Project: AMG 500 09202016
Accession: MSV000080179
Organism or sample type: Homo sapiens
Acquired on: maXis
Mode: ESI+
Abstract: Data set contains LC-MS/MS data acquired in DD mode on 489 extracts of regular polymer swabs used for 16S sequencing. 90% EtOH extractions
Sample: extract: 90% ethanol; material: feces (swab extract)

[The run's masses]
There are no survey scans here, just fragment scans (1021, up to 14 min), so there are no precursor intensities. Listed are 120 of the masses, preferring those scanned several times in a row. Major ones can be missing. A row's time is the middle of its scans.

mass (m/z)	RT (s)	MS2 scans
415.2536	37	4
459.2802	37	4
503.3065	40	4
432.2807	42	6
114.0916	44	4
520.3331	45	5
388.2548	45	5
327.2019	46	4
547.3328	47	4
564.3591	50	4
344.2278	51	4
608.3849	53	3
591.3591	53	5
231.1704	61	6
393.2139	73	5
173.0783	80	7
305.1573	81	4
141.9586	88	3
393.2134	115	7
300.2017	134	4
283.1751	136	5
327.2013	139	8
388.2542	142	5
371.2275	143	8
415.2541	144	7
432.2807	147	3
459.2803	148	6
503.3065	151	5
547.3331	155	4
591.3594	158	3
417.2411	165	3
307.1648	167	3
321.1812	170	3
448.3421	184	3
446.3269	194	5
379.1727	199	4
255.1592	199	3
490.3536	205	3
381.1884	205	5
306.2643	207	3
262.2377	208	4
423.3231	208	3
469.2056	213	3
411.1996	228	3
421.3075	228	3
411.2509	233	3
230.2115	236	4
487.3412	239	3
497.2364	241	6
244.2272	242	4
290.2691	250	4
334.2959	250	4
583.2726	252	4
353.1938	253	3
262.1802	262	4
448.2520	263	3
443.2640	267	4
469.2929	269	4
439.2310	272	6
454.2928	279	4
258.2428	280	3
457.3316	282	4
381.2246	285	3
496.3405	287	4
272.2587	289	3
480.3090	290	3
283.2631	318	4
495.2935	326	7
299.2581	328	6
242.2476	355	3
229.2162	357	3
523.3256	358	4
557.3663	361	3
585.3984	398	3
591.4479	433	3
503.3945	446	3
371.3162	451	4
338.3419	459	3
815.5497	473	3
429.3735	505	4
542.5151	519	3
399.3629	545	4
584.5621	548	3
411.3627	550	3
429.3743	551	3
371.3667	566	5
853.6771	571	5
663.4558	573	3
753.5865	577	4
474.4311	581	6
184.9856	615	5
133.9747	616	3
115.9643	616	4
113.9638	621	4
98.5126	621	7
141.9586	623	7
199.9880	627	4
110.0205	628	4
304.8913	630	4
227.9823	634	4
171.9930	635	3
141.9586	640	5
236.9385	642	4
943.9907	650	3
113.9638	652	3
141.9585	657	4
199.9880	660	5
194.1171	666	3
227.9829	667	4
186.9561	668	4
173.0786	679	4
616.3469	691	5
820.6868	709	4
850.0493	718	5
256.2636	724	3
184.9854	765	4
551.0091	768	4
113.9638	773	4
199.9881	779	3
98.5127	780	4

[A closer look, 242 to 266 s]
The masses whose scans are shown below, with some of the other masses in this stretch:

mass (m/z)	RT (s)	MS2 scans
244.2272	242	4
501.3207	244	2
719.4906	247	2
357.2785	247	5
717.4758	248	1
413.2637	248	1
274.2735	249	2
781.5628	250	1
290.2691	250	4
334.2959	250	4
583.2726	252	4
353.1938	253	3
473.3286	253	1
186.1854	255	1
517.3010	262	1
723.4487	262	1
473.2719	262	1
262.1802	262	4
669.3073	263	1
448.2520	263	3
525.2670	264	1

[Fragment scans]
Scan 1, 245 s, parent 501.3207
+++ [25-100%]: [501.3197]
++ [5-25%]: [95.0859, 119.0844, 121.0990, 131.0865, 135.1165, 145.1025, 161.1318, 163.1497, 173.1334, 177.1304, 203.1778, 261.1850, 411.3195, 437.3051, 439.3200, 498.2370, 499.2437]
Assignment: Ion formula C30H45O6+; adduct and structure open.

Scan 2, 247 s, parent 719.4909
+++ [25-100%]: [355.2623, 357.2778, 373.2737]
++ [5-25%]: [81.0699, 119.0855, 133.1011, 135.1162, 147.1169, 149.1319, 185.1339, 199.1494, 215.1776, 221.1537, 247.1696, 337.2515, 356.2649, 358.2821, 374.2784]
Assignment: Small ions: 147.1169 C11H15+, 133.1011 C10H13+, 119.0855 C9H11+, 81.0699 C6H9+. No confident formula. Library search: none.

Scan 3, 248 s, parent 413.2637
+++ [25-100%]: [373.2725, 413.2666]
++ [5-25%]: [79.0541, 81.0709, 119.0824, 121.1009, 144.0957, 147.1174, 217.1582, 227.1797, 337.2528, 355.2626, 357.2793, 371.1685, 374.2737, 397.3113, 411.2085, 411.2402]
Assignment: Small ions: 147.1174 C11H15+, 121.1009 C9H13+, 79.0541 C6H7+. No confident formula. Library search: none.

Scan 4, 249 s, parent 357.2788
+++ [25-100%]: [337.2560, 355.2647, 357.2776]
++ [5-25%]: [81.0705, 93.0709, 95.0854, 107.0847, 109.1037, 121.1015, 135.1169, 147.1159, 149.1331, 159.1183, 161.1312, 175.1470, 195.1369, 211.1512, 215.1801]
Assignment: Ion formula C24H37O2+; adduct and structure open.

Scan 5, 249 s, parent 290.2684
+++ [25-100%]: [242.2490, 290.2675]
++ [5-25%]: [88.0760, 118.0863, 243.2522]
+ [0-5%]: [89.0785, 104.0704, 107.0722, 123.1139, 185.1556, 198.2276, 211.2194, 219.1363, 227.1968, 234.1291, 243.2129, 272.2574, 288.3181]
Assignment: Ion formula C16H36NO3+; adduct and structure open. This scan alone may not settle the call. (p = 0.91).
Assigned peaks:
  88.0760: C4H10NO+
  104.0704: C4H10NO2+
  118.0863: C5H12NO2+
  242.2490: C15H32NO+
  290.2675: precursor

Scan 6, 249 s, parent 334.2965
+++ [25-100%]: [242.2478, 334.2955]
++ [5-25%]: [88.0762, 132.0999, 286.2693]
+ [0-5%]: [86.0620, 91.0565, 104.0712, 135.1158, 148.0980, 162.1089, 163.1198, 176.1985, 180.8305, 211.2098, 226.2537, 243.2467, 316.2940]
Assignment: Ion formula probably C18H40NO4+. This scan alone may not settle the call. (p = 0.78).
Assigned peaks:
  88.0762: C4H10NO+
  104.0712: C4H10NO2+
  226.2537: C15H32N+
  242.2478: C15H32NO+
  334.2955: precursor

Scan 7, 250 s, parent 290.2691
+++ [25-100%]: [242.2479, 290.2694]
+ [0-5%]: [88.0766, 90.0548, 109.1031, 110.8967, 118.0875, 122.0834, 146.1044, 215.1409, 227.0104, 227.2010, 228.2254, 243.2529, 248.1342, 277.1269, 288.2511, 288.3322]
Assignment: Ion formula C16H36NO3+; adduct and structure open. This scan alone may not settle the call. (p = 0.95).
Assigned peaks:
  88.0766: C4H10NO+
  90.0548: C3H8NO2+
  227.2010: C14H27O2+
  242.2479: C15H32NO+
  290.2694: precursor

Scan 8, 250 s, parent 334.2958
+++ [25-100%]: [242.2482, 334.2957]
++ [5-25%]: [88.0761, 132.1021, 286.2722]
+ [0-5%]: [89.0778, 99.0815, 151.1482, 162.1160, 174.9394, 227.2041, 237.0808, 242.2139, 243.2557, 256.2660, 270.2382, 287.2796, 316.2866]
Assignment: Ion formula probably C18H40NO4+. This scan alone may not settle the call. (p = 0.80).
Assigned peaks:
  88.0761: C4H10NO+
  99.0815: C6H11O+
  132.1021: C6H14NO2+
  151.1482: C11H19+
  242.2482: C15H32NO+
  334.2957: precursor

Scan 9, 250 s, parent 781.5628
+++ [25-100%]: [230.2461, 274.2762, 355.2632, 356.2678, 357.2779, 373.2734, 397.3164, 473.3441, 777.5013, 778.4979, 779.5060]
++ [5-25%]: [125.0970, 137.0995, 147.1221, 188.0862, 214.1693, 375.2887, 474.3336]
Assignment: Ion formula probably C48H77O8+. Much of the strong signal is not assigned to this ion.

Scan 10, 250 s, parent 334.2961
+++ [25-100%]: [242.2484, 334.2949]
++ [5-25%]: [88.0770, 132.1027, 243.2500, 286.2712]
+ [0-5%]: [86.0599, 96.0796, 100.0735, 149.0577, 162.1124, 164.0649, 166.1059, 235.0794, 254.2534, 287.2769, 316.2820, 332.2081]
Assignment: Ion formula probably C18H40NO4+. This scan alone may not settle the call. (p = 0.80).
Assigned peaks:
  86.0599: C4H8NO+
  132.1027: C6H14NO2+
  162.1124: C7H16NO3+
  242.2484: C15H32NO+
  334.2949: precursor

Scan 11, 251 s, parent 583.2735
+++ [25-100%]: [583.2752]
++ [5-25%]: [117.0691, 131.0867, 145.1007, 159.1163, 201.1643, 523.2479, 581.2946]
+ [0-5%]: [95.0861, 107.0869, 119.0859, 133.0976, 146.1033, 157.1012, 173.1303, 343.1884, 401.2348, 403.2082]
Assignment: Small ions: 157.1012 C12H13+, 145.1007 C11H13+, 133.0976 C5H13N2O2+, 119.0859 C9H11+, 95.0861 C7H11+. No confident formula. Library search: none.

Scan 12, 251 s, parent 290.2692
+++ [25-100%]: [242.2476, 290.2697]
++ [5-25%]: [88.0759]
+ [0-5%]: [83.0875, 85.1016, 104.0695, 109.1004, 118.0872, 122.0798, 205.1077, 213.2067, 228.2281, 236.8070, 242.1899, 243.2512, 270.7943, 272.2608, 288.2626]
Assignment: Ion formula C16H36NO3+; adduct and structure open. This scan alone may not settle the call. (p = 0.95).
Assigned peaks:
  88.0759: C4H10NO+
  118.0872: C5H12NO2+
  242.2476: C15H32NO+

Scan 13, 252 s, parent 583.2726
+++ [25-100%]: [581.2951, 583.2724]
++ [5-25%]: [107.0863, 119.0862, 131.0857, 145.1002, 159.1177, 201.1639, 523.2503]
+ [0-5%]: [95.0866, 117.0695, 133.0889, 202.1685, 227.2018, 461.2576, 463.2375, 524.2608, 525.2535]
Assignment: Small ions: 131.0857 C10H11+, 119.0862 C9H11+, 117.0695 C9H9+. No confident formula. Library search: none.

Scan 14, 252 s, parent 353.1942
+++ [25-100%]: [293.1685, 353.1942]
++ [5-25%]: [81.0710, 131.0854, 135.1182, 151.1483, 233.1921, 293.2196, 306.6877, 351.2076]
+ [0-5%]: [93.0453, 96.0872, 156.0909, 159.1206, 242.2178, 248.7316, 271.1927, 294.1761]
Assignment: Small ions: 151.1483 C11H19+, 131.0854 C10H11+, 93.0453 C5H5N2+. No confident formula. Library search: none.

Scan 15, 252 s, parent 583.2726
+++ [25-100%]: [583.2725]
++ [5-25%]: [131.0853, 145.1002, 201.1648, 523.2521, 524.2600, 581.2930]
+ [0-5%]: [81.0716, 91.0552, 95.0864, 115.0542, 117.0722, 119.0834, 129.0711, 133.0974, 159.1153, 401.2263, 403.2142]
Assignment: Losses from the precursor: C2H4O2 to 523.2521. Small ions: 133.0974 C5H13N2O2+, 131.0853 C10H11+, 115.0542 C9H7+. No confident formula. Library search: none.

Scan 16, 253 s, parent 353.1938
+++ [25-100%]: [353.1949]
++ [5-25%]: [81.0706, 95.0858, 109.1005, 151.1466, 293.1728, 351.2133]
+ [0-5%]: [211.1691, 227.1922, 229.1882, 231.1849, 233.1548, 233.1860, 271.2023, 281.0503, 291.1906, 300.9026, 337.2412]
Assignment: Ion C17H30NaO6+, likely [M+Na]+ of C17H30O6; structure open. (p = 0.95).
Assigned peaks:
  81.0706: C6H9+
  95.0858: C7H11+
  109.1005: C8H13+
  211.1691: C13H23O2+
  233.1548: C15H21O2+
  293.1728: C15H26NaO4+
  353.1949: precursor
Candidates for C17H30O6 [M+Na]+, with the chance of each:
  0.11 (3,7-diacetyloxy-2,8-dimethylnonan-5-yl) acetate, CC(=O)OC(CC(OC(C)=O)C(C)C)CC(OC(C)=O)C(C)C
  0.11 2,2-bis(acetyloxymethyl)nonyl acetate, CCCCCCCC(COC(C)=O)(COC(C)=O)COC(C)=O
  0.78 other

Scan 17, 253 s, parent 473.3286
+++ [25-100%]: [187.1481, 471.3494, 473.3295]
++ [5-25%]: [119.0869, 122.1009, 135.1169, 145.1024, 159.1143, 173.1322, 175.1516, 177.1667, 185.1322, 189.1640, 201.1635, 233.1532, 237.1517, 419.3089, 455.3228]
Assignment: Small ions: 173.1322 C13H17+, 135.1169 C10H15+. No confident formula. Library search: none.

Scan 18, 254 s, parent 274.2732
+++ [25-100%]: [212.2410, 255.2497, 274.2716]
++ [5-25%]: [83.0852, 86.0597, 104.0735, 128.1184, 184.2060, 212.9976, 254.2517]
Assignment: No confident formula. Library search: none.

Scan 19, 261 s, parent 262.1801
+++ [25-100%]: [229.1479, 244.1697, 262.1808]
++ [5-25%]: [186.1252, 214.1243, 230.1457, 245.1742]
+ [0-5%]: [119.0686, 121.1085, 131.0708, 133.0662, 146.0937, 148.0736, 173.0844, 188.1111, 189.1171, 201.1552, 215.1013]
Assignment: Ion C16H24NO2+, likely [M+H]+ of C16H23NO2; structure open. This scan alone may not settle the call. (p = 0.79).
Assigned peaks:
  244.1697: C16H22NO+
  262.1808: precursor

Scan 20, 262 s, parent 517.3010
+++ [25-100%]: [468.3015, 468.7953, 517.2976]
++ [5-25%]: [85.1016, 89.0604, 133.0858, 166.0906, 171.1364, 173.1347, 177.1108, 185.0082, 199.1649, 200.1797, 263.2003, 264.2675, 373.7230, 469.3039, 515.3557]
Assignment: Small ions: 133.0858 C6H13O3+, 85.1016 C6H13+. Commonly read as 133.0858 (polyethylene glycol unit), though other structures fit. No confident formula. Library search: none.

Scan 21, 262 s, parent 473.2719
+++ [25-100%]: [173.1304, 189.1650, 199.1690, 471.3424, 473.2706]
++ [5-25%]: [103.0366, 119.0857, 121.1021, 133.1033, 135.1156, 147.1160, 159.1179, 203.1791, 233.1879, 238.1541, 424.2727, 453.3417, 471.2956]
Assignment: Ion formula probably C28H41O4S+.

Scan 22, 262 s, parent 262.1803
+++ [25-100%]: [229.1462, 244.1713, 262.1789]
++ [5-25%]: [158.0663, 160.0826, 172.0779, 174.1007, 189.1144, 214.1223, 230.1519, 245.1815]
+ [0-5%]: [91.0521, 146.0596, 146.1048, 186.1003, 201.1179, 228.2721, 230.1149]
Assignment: Ion formula C16H24NO2+; adduct and structure open.

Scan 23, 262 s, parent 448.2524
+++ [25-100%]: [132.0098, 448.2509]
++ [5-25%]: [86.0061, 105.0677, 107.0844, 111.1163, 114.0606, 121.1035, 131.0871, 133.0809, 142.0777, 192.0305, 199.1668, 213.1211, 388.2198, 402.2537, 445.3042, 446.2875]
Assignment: No confident formula. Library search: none.

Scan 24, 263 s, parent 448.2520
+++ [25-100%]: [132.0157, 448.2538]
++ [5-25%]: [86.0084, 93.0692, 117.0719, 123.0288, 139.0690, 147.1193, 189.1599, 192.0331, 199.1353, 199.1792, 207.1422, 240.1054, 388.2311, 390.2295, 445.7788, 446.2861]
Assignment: Losses from the precursor: C2H4O2 to 388.2311. No confident formula. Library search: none.

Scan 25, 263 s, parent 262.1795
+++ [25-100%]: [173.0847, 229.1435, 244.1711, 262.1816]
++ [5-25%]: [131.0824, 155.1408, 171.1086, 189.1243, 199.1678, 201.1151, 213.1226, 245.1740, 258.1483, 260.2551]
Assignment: Ion formula C16H24NO2+; adduct and structure open. This scan alone may not settle the call.

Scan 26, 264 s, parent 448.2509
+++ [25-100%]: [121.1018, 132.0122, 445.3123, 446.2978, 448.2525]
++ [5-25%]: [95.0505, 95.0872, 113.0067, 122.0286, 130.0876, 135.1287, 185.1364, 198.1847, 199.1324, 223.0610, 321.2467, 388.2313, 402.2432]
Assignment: Small ions: 121.1018 C9H13+. No confident formula. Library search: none.

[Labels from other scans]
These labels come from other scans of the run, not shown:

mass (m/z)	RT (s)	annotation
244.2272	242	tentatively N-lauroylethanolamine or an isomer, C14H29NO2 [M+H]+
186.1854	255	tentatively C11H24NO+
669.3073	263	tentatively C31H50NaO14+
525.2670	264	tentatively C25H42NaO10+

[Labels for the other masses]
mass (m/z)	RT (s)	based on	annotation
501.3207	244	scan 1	probably C30H45O6+
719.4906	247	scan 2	unknown
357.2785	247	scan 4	probably C24H37O2+
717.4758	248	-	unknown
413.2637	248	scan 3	unknown
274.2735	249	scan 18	unknown
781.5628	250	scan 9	tentatively C48H77O8+ (the spectrum may be mixed)
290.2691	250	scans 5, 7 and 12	probably C16H36NO3+
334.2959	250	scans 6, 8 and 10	tentatively C18H40NO4+
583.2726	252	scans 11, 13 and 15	unknown
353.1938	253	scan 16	probably C17H30O6 [M+Na]+
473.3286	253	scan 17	unknown
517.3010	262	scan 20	unknown
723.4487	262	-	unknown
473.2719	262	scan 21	tentatively C28H41O4S+
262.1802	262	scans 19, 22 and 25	probably C16H23NO2 [M+H]+
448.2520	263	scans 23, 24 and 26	unknown